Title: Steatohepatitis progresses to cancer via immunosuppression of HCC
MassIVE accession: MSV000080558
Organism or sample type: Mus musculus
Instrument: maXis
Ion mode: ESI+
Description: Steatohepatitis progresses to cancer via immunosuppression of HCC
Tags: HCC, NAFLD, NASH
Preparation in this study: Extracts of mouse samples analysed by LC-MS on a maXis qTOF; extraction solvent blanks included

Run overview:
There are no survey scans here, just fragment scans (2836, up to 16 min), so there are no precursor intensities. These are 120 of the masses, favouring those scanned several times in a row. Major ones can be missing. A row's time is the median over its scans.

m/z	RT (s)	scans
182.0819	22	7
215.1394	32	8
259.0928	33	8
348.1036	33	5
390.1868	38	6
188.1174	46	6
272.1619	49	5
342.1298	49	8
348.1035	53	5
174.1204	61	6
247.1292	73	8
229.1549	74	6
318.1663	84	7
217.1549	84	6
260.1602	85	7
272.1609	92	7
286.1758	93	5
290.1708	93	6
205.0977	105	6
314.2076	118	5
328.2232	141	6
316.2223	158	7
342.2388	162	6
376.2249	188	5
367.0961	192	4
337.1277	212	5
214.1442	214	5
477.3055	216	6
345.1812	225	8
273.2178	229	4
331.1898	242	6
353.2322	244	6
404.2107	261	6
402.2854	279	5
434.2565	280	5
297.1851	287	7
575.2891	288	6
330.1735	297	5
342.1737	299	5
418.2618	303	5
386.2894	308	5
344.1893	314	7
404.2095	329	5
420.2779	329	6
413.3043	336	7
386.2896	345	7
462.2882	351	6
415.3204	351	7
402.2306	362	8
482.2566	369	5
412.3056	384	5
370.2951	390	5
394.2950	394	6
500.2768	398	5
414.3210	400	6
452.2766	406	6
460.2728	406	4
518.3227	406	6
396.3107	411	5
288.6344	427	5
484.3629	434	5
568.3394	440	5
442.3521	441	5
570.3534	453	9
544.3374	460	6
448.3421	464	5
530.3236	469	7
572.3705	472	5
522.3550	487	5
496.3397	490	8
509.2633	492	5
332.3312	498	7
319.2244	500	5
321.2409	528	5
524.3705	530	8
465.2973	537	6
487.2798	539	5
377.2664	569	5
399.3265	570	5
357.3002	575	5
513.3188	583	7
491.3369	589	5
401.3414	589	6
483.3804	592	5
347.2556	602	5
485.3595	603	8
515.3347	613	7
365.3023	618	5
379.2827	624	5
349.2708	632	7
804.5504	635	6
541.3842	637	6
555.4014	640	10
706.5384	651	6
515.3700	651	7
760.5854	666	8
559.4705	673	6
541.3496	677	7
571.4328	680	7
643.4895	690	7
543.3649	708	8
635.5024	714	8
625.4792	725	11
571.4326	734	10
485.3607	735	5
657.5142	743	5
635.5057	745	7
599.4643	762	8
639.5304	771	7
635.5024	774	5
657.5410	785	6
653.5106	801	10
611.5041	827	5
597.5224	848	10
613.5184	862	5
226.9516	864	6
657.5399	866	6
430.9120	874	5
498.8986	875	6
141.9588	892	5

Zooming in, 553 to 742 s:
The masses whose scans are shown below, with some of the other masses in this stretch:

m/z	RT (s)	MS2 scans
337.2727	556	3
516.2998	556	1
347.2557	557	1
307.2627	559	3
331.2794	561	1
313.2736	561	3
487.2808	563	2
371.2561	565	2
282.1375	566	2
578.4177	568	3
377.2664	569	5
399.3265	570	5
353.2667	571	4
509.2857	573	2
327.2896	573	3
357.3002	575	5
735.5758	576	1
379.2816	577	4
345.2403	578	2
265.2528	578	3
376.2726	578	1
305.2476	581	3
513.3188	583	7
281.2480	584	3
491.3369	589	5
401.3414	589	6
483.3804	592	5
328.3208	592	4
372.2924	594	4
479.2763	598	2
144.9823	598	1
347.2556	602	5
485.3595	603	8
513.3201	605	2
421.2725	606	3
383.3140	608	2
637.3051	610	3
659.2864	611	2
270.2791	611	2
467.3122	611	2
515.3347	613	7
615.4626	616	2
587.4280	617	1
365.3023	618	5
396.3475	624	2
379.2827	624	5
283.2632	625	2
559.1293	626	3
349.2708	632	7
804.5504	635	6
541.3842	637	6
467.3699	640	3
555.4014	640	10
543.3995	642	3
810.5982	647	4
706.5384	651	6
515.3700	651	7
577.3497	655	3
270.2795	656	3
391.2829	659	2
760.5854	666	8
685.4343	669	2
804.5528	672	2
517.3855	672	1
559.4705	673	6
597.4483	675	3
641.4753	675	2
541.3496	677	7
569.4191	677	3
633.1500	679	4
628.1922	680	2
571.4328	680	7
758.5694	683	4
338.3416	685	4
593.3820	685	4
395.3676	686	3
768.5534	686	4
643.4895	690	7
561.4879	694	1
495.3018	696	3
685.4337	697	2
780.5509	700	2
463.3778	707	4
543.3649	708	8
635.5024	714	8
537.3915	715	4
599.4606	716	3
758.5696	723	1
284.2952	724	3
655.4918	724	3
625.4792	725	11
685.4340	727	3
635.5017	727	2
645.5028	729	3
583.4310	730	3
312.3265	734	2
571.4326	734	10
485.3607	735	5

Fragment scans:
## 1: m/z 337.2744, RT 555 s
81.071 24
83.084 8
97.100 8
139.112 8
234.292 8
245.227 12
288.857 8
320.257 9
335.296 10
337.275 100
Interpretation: Ion formula C21H37O3+; adduct and structure open.

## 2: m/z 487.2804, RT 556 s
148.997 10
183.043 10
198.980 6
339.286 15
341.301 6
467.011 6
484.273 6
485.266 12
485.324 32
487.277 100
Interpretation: No formula scored well. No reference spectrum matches.

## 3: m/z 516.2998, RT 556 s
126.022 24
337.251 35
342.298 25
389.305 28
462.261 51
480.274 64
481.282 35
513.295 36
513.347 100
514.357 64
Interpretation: Tentative composition C26H46NO7S+.

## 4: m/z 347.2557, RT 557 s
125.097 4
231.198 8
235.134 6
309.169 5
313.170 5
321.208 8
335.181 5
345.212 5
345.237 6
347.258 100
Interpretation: Tentative composition C22H35O3+. This scan alone may not settle the call.

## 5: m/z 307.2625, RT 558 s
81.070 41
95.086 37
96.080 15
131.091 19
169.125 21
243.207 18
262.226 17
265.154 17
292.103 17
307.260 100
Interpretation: Small ions: 96.080 C6H10N+, 95.086 C7H11+, 81.070 C6H9+. No formula scored well. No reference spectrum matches.

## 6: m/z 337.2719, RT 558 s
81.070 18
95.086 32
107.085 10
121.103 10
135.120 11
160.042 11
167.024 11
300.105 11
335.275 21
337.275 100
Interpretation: Tentative composition C21H37O3+. This scan alone may not settle the call.

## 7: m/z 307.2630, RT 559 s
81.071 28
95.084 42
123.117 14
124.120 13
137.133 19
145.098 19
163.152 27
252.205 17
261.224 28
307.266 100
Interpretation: Small ions: 137.133 C10H17+, 123.117 C9H15+. No formula scored well. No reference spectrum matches.

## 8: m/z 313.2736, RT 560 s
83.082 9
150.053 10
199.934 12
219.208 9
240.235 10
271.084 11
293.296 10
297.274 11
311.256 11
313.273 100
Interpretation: Tentative composition C19H37O3+. This scan alone may not settle the call.

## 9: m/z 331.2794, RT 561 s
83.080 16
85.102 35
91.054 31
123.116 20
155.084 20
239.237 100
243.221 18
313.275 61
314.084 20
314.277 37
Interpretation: Small ions: 91.054 C7H7+, 85.102 C6H13+. Often a marker: 91.054 (benzyl or tropylium); isomers are possible. No formula scored well. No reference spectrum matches.

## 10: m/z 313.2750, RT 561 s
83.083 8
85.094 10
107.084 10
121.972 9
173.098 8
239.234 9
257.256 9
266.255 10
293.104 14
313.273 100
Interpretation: Tentative composition C19H37O3+. This scan alone may not settle the call.

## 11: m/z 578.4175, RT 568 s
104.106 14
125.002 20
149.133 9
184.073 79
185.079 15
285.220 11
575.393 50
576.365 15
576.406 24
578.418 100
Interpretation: Level 3: LPC 22:1 | C30H60NO7P | [M+H]+. The chain is known only by its carbons and double bonds.
Assigned peaks: m/z 149.133 C11H17+ | m/z 184.073 C5H15NO4P+ | m/z 285.220 C20H29O+ | m/z 578.418 C30H61NO7P+ precursor

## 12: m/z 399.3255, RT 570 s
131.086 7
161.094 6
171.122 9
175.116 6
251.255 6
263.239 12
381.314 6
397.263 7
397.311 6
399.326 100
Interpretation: Tentative composition C27H43O2+.

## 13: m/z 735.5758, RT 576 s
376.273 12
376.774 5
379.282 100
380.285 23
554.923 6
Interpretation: Ion formula C42H80NaO8+; adduct and structure open.
Assigned peaks: m/z 379.282 C21H40NaO4+

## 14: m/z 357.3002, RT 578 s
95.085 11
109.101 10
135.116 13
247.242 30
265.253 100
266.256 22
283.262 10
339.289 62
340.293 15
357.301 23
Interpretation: [M+H]+ of MG 18:1, C21H40O4; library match, given at the level the spectrum supports. The chain is known only by its carbons and double bonds.
Assigned peaks: m/z 95.085 C7H11+ | m/z 109.101 C8H13+ | m/z 135.116 C10H15+ | m/z 247.242 C18H31+ | m/z 265.253 C18H33O+ (loss of C3H8O3) | m/z 283.262 C18H35O2+ (loss of C3H6O2) | m/z 339.289 C21H39O3+ (loss of H2O) | m/z 357.301 C21H41O4+ precursor

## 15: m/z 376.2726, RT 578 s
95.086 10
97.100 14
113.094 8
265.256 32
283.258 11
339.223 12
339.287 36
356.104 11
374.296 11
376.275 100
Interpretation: Small ions: 95.086 C7H11+. No formula scored well. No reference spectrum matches.

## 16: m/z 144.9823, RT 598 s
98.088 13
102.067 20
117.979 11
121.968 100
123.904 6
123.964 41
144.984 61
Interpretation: Likely inorganic or metal-containing ion.

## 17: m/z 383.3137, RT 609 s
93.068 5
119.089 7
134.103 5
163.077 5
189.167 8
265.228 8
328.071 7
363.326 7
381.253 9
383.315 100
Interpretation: Tentative composition C23H43O4+. This scan alone may not settle the call.

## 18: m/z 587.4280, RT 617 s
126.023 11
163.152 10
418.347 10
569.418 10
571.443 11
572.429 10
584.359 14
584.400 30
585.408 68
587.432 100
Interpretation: Neutral losses: H2O to 569.418. No formula scored well. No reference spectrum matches.

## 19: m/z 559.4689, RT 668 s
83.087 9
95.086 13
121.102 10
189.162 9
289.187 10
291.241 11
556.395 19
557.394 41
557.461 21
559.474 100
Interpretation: Tentative composition C36H63O4+. This scan alone may not settle the call.

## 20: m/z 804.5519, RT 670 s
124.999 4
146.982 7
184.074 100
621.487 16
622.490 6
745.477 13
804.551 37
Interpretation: Lipid PC 38:7 (C46H78NO8P, [M+H]+); chains and positions are not fixed.
Assigned peaks: m/z 184.074 C5H15NO4P+ | m/z 745.477 C43H70O8P+ (loss of C3H9N) | m/z 804.551 C46H79NO8P+ precursor

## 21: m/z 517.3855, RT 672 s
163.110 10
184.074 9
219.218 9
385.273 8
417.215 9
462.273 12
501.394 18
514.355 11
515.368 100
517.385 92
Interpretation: No formula scored well. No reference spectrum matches.

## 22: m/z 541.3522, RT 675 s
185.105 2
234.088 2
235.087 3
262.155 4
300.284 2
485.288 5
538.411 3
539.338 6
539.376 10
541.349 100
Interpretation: Neutral losses: C4H8 to 485.288. No formula scored well. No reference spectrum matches.

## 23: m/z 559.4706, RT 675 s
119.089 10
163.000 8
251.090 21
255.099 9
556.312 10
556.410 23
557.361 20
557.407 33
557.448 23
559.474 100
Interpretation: Ion formula C36H63O4+; adduct and structure open. This scan alone may not settle the call.

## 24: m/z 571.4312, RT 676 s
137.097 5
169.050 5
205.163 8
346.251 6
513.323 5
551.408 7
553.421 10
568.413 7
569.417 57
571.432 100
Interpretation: Neutral losses: H2O to 553.421. Small ions: 137.097 C9H13O+. No formula scored well. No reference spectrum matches.

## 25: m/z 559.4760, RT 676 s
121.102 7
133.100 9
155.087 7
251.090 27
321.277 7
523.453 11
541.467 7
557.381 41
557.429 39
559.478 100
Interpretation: Neutral losses: H2O to 541.467, 2 H2O to 523.453. Small ions: 121.102 C9H13+. No formula scored well. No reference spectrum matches.

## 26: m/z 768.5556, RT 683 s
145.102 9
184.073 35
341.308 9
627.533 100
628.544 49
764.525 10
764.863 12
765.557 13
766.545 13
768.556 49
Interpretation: Ion formula C43H79NO8P+; adduct and structure open. Likely class: Glycerophospholipids.
Assigned peaks: m/z 145.102 C11H13+ | m/z 184.073 C5H15NO4P+ | m/z 627.533 C41H71O4+ | m/z 628.544 C37H75NO4P+ | m/z 768.556 C43H79NO8P+ precursor

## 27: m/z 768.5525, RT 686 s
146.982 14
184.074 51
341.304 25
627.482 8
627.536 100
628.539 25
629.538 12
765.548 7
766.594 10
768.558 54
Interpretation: Ion formula C43H79NO8P+; adduct and structure open. Likely class: Glycerophospholipids.
Assigned peaks: m/z 341.304 C21H41O3+ | m/z 627.536 C41H71O4+ | m/z 768.558 C43H79NO8P+ precursor

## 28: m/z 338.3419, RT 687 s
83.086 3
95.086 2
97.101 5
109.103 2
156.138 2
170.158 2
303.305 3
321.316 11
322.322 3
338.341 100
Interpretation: Ion C22H44NO+, likely [M+H]+ of C22H43NO; structure open. Likely class: Fatty Acyls.
Assigned peaks: m/z 83.086 C6H11+ | m/z 95.086 C7H11+ | m/z 97.101 C7H13+ | m/z 156.138 C9H18NO+ | m/z 303.305 C22H39+ (loss of H2O + NH3) | m/z 321.316 C22H41O+ (loss of NH3) | m/z 338.341 C22H44NO+ precursor

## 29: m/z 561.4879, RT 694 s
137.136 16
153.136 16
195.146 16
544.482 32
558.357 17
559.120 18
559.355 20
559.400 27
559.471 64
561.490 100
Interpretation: Tentative composition C36H65O4+.

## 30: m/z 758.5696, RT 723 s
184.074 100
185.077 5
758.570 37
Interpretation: Tentatively the lipid PC 34:2 (C42H80NO8P, [M+H]+).
Assigned peaks: m/z 184.074 C5H15NO4P+ | m/z 758.570 C42H81NO8P+ precursor

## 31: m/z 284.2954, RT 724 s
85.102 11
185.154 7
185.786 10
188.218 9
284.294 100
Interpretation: Ion formula C18H38NO+; adduct and structure open.

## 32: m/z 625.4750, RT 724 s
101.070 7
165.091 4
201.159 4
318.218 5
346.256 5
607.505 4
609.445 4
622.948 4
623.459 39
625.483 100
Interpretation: Small ions: 101.070 C4H9N2O+. No formula scored well. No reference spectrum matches.

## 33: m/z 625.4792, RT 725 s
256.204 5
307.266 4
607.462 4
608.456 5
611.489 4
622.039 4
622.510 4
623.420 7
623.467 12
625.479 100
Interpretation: Tentative composition C40H65O5+. This scan alone may not settle the call.

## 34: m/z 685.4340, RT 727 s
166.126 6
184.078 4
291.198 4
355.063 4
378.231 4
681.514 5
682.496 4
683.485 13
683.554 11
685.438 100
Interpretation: Ion formula C42H63NaO4P+; adduct and structure open. Another ion of the same compound would help confirm this.

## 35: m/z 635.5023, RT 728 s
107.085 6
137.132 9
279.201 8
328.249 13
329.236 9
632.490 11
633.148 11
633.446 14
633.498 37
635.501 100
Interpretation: Small ions: 137.132 C10H17+, 107.085 C8H11+. No formula scored well. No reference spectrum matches.

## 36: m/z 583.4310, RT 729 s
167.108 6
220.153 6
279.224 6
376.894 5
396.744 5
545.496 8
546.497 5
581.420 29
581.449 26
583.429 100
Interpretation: No formula scored well. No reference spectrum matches.

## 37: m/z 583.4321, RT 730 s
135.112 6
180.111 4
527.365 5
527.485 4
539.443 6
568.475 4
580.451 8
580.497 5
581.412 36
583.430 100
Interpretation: Neutral losses: CO2 to 539.443. No formula scored well. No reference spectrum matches.

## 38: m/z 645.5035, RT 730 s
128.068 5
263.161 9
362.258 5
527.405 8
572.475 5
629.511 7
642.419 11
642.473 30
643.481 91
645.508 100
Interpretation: Tentative composition C38H70NaO6+. This scan alone may not settle the call.

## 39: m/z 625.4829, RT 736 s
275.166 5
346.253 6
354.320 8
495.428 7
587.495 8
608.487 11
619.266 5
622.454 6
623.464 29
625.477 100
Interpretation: Tentative composition C38H66NaO5+. Another ion of the same compound would help confirm this.

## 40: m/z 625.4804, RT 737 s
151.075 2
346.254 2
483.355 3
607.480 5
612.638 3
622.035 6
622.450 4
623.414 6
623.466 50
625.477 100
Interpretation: Tentative composition C38H66NaO5+. Another ion of the same compound would help confirm this.

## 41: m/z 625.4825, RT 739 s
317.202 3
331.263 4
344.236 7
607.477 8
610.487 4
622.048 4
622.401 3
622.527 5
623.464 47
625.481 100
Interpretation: Tentative composition C40H65O5+.

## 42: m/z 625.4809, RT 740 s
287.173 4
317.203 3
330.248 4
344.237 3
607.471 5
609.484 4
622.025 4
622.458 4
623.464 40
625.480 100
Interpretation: Tentative composition C40H65O5+.

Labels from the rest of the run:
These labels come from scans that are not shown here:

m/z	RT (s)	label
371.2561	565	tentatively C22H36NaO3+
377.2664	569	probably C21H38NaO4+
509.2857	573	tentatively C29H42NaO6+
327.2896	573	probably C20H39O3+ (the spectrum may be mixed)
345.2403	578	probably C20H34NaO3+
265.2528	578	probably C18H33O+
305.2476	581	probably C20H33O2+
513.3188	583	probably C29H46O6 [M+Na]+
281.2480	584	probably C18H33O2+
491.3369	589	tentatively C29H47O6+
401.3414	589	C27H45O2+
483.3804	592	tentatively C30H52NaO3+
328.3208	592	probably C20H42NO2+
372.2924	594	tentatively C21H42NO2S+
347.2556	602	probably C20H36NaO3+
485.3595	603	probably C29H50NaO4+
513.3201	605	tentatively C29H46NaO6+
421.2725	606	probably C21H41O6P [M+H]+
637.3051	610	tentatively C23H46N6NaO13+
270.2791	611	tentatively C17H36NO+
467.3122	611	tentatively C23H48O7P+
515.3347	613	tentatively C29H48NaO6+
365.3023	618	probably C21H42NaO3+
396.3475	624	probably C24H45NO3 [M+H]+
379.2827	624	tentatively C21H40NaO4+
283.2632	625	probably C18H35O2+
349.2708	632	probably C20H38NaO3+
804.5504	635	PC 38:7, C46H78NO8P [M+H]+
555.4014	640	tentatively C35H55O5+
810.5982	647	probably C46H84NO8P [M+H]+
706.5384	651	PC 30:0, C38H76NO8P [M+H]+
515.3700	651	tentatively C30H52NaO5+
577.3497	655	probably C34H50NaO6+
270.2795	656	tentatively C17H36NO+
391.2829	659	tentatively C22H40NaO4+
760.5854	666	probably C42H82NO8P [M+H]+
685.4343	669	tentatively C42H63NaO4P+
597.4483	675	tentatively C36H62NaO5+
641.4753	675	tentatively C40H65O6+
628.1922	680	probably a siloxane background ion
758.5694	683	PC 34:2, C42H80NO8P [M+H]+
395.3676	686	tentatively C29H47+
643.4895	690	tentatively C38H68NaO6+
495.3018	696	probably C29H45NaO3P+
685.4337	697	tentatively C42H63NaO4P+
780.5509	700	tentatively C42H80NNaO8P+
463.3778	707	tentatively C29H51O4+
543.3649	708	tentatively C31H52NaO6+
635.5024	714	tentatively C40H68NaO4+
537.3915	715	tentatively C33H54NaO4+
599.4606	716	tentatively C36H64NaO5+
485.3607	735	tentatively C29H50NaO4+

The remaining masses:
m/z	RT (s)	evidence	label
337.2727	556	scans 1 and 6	probably C21H37O3+
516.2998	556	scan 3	tentatively C26H46NO7S+
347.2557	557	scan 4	tentatively C22H35O3+
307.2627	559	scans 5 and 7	unknown
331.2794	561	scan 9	unknown
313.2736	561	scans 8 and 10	tentatively C19H37O3+
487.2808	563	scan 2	unknown
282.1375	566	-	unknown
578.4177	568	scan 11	LPC 22:1, C30H60NO7P [M+H]+
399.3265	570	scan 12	tentatively C27H43O2+
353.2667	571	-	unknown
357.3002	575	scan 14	putatively MG 18:1, C21H40O4 [M+H]+
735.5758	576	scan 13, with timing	probably [2M+Na]+ of the molecule that gives 357.3002 (putatively MG 18:1)
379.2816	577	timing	probably [M+Na]+ of the molecule that gives 357.3002 (putatively MG 18:1)
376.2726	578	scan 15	unknown
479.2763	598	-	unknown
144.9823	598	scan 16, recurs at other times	probably an inorganic or metal-containing ion (perhaps background, or a peak's tail)
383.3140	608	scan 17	tentatively C23H43O4+
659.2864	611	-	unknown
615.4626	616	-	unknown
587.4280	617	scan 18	unknown
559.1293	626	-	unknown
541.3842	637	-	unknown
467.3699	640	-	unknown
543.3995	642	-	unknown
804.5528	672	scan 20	PC 38:7, C46H78NO8P [M+H]+
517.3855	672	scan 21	unknown
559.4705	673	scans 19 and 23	tentatively C36H63O4+
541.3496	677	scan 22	unknown
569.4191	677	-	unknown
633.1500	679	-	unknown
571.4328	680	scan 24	unknown
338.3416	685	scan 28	probably C22H43NO [M+H]+
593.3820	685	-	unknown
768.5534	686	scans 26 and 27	C43H79NO8P+
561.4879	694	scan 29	tentatively C36H65O4+
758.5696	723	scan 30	tentatively PC 34:2, C42H80NO8P [M+H]+
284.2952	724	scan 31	probably C18H38NO+
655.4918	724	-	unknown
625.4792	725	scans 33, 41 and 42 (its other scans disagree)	tentatively C40H65O5+
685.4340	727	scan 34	probably C42H63NaO4P+
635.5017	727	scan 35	unknown
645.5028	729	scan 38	tentatively C38H70NaO6+
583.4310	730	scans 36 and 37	unknown
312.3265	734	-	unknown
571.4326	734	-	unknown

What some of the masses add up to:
- At 575 s, 3 masses probably come from one molecule, putatively MG 18:1 (C21H40O4): 357.3002 [M+H]+, 379.2816 [M+Na]+ and 735.5758 [2M+Na]+.